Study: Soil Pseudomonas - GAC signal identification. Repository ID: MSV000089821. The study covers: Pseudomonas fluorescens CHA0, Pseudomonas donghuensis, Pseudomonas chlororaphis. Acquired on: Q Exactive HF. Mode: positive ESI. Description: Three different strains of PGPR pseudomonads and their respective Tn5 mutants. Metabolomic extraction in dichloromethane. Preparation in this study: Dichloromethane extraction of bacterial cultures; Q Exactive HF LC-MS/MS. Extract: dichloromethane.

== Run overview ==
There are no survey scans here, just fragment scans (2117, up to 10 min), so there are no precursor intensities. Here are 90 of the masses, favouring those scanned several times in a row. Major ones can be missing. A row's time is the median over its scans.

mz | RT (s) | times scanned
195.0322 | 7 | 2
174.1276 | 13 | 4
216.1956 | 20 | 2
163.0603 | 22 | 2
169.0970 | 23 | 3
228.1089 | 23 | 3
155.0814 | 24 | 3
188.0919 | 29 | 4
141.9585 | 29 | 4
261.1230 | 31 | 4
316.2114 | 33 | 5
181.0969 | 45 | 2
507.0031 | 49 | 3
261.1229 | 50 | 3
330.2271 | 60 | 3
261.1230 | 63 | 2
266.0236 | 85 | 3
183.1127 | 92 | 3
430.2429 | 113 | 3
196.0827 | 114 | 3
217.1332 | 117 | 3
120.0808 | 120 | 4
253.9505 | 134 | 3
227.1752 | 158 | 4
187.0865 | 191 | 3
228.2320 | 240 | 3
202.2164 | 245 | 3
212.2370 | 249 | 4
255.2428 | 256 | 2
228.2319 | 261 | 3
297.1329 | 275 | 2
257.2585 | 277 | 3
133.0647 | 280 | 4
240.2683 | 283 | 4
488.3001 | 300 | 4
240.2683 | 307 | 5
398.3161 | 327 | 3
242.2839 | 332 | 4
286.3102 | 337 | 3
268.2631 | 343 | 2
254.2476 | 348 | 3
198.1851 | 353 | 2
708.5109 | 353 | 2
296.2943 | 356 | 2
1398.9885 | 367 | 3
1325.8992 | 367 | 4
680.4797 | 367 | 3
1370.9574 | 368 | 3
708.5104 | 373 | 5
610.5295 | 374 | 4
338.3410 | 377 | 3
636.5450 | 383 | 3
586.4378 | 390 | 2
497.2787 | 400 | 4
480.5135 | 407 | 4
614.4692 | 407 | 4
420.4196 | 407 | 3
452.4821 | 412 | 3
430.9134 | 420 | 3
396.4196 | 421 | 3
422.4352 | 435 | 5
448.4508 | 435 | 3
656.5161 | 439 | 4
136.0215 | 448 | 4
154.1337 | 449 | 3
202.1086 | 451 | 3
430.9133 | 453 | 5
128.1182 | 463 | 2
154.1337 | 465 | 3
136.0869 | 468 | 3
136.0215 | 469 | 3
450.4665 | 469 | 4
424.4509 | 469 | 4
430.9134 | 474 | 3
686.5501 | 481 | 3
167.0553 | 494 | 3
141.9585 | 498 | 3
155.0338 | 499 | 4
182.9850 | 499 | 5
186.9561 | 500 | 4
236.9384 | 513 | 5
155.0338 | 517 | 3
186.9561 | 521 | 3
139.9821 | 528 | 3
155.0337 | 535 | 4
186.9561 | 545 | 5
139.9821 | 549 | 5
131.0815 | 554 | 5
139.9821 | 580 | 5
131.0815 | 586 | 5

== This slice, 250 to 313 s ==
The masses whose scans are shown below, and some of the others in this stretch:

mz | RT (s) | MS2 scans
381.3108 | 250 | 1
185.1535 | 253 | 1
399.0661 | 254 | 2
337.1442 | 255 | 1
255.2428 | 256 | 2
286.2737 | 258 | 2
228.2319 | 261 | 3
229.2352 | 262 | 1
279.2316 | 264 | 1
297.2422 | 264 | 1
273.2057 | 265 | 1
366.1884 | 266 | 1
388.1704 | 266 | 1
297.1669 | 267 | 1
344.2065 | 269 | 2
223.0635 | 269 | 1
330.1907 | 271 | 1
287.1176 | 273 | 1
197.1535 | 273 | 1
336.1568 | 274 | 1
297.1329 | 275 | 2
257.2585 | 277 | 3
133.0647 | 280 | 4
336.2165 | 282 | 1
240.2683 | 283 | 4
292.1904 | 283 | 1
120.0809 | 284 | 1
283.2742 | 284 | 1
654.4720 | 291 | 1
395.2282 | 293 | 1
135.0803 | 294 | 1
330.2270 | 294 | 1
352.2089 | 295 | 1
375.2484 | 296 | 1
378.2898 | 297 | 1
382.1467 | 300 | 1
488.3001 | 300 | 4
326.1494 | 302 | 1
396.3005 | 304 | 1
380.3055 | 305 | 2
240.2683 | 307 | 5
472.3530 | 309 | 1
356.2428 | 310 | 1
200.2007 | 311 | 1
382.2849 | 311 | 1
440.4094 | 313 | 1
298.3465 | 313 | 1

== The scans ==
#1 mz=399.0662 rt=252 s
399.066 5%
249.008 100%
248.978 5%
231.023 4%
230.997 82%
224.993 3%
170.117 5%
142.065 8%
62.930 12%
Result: Low-mass fragments fit 170.117 C9H16NO2+, 142.065 C10H8N+. No formula scored well. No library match.

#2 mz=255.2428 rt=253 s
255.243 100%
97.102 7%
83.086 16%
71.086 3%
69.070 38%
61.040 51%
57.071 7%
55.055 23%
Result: C15H31N2O+; most likely C15H30N2O as [M+H]+. No structure assigned. Estimated probability 0.86.
Peaks: 55.055 = C4H7+ | 57.071 = C4H9+ (C11H22N2O lost) | 69.070 = C5H9+ (C10H22N2O lost) | 71.086 = C5H11+ (C10H20N2O lost) | 83.086 = C6H11+ (C9H20N2O lost) | 97.102 = C7H13+ (C8H18N2O lost) | 255.243 = C15H31N2O+ precursor
Structure candidates for C15H30N2O [M+H]+, most likely first: NC(=O)NC1CCCCCCCCCCCCC1 (in silico) 0.11 | O=C1NCCCCCCCCCCCCCCN1 (in silico) 0.05 | 1-oxa-2,3-diazacyclooctadec-2-ene, C1CCCCCCCN=NOCCCCCCC1 0.03 | something else 0.81

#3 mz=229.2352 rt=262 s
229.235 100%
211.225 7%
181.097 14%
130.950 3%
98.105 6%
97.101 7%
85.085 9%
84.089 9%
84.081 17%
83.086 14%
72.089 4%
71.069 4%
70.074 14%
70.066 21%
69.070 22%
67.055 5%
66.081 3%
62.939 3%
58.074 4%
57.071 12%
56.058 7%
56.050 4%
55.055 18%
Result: C14H30NO+; most likely C14H29NO as [M+H]+. No structure assigned. The selected precursor is its M+1 isotope peak. Estimated probability 0.80.

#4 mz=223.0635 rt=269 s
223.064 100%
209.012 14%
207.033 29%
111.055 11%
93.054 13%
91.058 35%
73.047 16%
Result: Likely siloxane background ion. Estimated probability 0.95.

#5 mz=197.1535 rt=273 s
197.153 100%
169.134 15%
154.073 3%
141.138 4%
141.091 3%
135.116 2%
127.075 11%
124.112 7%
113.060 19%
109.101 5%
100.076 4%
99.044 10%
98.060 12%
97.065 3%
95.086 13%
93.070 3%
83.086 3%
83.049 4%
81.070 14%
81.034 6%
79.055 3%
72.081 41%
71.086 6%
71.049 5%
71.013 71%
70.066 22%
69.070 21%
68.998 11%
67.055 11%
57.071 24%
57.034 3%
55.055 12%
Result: Low-mass fragments fit 169.134 C9H17N2O+, 141.138 C8H17N2+, 127.075 C7H11O2+, 124.112 C8H14N+, 113.060 C6H9O2+, 109.101 C8H13+, 99.044 C5H7O2+, 95.086 C7H11+, 83.049 C5H7O+, 81.070 C6H9+, 81.034 C5H5O+, 71.049 C4H7O+. No formula scored well. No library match.

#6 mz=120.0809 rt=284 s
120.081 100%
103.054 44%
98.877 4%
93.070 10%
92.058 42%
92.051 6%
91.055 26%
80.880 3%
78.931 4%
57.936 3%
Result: The ion is C8H10N+. A better scan would help confirm this. Estimated probability 0.97.
Peaks: 91.055 = C7H7+ (CH3N lost) | 93.070 = C7H9+ (HCN lost) | 103.054 = C8H7+ (NH3 lost) | 120.081 = C8H10N+ precursor

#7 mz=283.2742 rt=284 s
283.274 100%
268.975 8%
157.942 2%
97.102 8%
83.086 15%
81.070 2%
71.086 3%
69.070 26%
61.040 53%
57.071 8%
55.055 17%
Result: C17H35N2O+; most likely C17H34N2O as [M+H]+. No structure assigned. Estimated probability 0.78.
Peaks: 55.055 = C4H7+ | 57.071 = C4H9+ | 69.070 = C5H9+ | 71.086 = C5H11+ | 83.086 = C6H11+ | 97.102 = C7H13+ (C10H22N2O lost) | 283.274 = C17H35N2O+ precursor

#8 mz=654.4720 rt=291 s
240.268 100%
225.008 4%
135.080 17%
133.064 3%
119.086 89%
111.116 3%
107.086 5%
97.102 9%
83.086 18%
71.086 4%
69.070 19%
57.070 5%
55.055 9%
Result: Candidate ion formulas, none certain: C40H64NO6+ 0.68. Under C40H64NO6+: assigned product ions: 240.268 C16H34N+, 135.080 C9H11O+, 119.086 C9H11+, 107.086 C8H11+, 97.102 C7H13+, 83.086 C6H11+, 69.070 C5H9+, 57.070 C4H9+, 55.055 C4H7+. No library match.

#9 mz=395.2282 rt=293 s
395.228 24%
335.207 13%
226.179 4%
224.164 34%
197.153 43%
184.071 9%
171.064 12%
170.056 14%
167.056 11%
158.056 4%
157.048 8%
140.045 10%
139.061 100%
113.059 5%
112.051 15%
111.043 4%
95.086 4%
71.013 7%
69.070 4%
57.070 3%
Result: Losses from the precursor: C2H4O2 to 335.207. Low-mass fragments fit 170.056 C6H8N3O3+, 167.056 C6H7N4O2+, 140.045 C5H6N3O2+, 139.061 C5H7N4O+, 112.051 C4H6N3O+, 71.013 C3H3O2+. Candidate ion formulas, none certain: C19H31N4O5+ 0.31. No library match.

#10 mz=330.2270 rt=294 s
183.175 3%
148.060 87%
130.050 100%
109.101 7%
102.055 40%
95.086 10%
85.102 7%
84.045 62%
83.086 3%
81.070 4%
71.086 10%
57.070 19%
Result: [M+H]+, C17H31NO5, CCCCCCCCCCCC(=O)NC(CCC(=O)O)C(=O)O, glutamate dodecanoic acid [level 2] Branching and double-bond position are not determined by this spectrum.
Peaks: 57.070 = C4H9+ | 71.086 = C5H11+ | 81.070 = C6H9+ | 83.086 = C6H11+ | 84.045 = C4H6NO+ | 85.102 = C6H13+ | 95.086 = C7H11+ | 102.055 = C4H8NO2+ | 109.101 = C8H13+ | 130.050 = C5H8NO3+ | 148.060 = C5H10NO4+ (C12H22O lost) | 183.175 = C12H23O+ (C5H9NO4 lost)

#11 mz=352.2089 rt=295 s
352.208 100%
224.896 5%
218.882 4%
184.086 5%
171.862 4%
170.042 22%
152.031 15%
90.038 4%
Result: Elutes with scan 10, and together they fit one molecule, C17H31NO5, as [M+H]+ there and [M+Na]+ here. That would make the ion C17H31NNaO5+.
Peaks: 152.031 = C5H7NNaO3+ | 170.042 = C5H9NNaO4+ (C12H22O lost) | 352.208 = C17H31NNaO5+ precursor
Structure candidates for C17H31NO5 [M+Na]+, most likely first: glutamate dodecanoic acid, CCCCCCCCCCCC(=O)NC(CCC(=O)O)C(=O)O 0.42 | something else 0.58

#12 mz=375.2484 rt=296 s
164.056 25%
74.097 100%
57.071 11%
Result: Low-mass fragments fit 164.056 C6H6N5O+, 74.097 C4H12N+. Candidate ion formulas, none certain: C18H35N2O6+ 0.35. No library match.

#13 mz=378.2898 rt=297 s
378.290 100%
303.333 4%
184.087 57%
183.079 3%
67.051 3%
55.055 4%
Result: Candidate ion formulas, none certain: C25H36N3+ 0.68. Under C25H36N3+: peaks explained: 184.087 C11H10N3+, 55.055 C4H7+. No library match.

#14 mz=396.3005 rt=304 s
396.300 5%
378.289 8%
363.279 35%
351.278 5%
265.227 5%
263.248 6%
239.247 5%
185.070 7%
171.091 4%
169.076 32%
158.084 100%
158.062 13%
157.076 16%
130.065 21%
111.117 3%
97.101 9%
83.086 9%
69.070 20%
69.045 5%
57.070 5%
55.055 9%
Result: Candidate ion formulas, none certain: C25H38N3O+ 0.88. Top candidate: [M+H]+ of C25H37N3O. Under C25H38N3O+: assigned ions: 265.227 C16H29N2O+, 263.248 C17H31N2+, 185.070 C11H9N2O+, 171.091 C11H11N2+, 169.076 C11H9N2+, 157.076 C10H9N2+, 130.065 C9H8N+, 97.101 C7H13+, 83.086 C6H11+, 69.070 C5H9+, 69.045 C3H5N2+, 57.070 C4H9+, 55.055 C4H7+. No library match.

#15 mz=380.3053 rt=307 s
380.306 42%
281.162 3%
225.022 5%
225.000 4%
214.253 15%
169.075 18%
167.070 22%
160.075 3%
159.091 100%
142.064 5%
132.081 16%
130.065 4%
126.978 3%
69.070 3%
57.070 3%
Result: Low-mass fragments fit 167.070 C9H11O3+, 159.091 C10H11N2+, 132.081 C9H10N+. Possible markers: 159.091 (tryptophan immonium). Candidate ion formulas, none certain: C25H38N3+ 0.28. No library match.

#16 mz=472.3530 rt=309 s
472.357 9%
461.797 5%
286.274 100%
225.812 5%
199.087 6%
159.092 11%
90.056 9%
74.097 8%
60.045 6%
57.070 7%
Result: Low-mass fragments fit 159.092 C10H11N2+, 74.097 C4H12N+, 60.045 C2H6NO+. Candidate ion formulas, none certain: C28H46N3O3+ 0.48. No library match.

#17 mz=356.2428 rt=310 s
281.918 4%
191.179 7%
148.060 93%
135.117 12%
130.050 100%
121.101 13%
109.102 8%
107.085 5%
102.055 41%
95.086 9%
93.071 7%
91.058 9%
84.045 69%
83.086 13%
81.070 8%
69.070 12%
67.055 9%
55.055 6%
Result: Tentatively the lipid FA 14:1 amide of glutamic acid (C19H33NO5, [M+H]+). Estimated probability 0.68.
Peaks: 55.055 = C4H7+ | 67.055 = C5H7+ | 69.070 = C5H9+ | 81.070 = C6H9+ | 83.086 = C6H11+ | 84.045 = C4H6NO+ | 93.071 = C7H9+ | 95.086 = C7H11+ | 102.055 = C4H8NO2+ | 107.085 = C8H11+ | 109.102 = C8H13+ | 121.101 = C9H13+ | 130.050 = C5H8NO3+ | 135.117 = C10H15+ | 148.060 = C5H10NO4+ | 191.179 = C14H23+ (C5H11NO5 lost)

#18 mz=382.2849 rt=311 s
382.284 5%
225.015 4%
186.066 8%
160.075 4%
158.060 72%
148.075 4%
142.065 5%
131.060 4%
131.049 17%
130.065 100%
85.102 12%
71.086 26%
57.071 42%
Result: Low-mass fragments fit 142.065 C10H8N+, 131.049 C9H7O+, 130.065 C9H8N+, 85.102 C6H13+, 71.086 C5H11+. Possible markers: 130.065 (indole methylene). No formula scored well. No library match.

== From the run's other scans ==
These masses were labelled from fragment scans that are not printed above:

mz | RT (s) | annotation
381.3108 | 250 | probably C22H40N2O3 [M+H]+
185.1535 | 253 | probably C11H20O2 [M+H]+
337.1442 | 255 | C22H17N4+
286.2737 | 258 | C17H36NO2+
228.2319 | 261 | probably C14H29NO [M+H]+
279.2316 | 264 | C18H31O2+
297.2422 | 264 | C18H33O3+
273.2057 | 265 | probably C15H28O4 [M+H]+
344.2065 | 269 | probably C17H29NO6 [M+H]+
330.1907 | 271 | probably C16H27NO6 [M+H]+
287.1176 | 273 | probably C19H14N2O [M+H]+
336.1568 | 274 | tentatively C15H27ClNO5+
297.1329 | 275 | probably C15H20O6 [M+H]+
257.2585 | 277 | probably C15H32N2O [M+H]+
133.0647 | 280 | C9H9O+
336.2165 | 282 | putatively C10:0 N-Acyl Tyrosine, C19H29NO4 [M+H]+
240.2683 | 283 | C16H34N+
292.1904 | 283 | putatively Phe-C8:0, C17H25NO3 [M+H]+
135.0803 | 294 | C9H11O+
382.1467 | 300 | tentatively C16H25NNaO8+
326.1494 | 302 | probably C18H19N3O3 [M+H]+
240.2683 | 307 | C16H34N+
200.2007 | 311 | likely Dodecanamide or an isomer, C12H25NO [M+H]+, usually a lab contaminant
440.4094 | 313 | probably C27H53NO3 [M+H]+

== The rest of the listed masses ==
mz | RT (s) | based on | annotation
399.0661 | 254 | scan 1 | unassigned
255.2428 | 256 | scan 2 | probably C15H30N2O [M+H]+
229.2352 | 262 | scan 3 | perhaps an isotope peak of C14H30NO+
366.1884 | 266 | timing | probably [M+Na]+ of the molecule that gives 344.2065 (C17H29NO6)
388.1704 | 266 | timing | probably [M+2Na-H]+ of the molecule that gives 344.2065 (C17H29NO6)
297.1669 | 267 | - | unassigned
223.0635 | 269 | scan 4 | probably a siloxane background ion
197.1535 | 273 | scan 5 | unassigned
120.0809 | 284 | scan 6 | probably C8H10N+
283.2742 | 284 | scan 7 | probably C17H34N2O [M+H]+
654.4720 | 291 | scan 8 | unassigned
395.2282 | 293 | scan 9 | unassigned
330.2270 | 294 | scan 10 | putatively glutamate dodecanoic acid or an isomer, C17H31NO5 [M+H]+
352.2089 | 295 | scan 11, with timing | probably [M+Na]+ of the molecule that gives 330.2270 (putatively glutamate dodecanoic acid or an isomer)
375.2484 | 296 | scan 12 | unassigned
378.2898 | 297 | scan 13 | unassigned
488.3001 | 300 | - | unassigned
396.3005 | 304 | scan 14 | unassigned
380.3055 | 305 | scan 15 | unassigned
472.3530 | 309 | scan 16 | unassigned
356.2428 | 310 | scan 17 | tentatively FA 14:1 amide of glutamic acid, C19H33NO5 [M+H]+
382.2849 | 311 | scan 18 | unassigned
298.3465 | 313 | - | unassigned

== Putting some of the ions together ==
- At 269 s, 3 masses probably come from one molecule, C17H29NO6: 344.2065 [M+H]+, 366.1884 [M+Na]+ and 388.1704 [M+2Na-H]+.
- At 294 s, 2 masses probably come from one molecule, putatively glutamate dodecanoic acid or an isomer (C17H31NO5): 330.2270 [M+H]+ and 352.2089 [M+Na]+.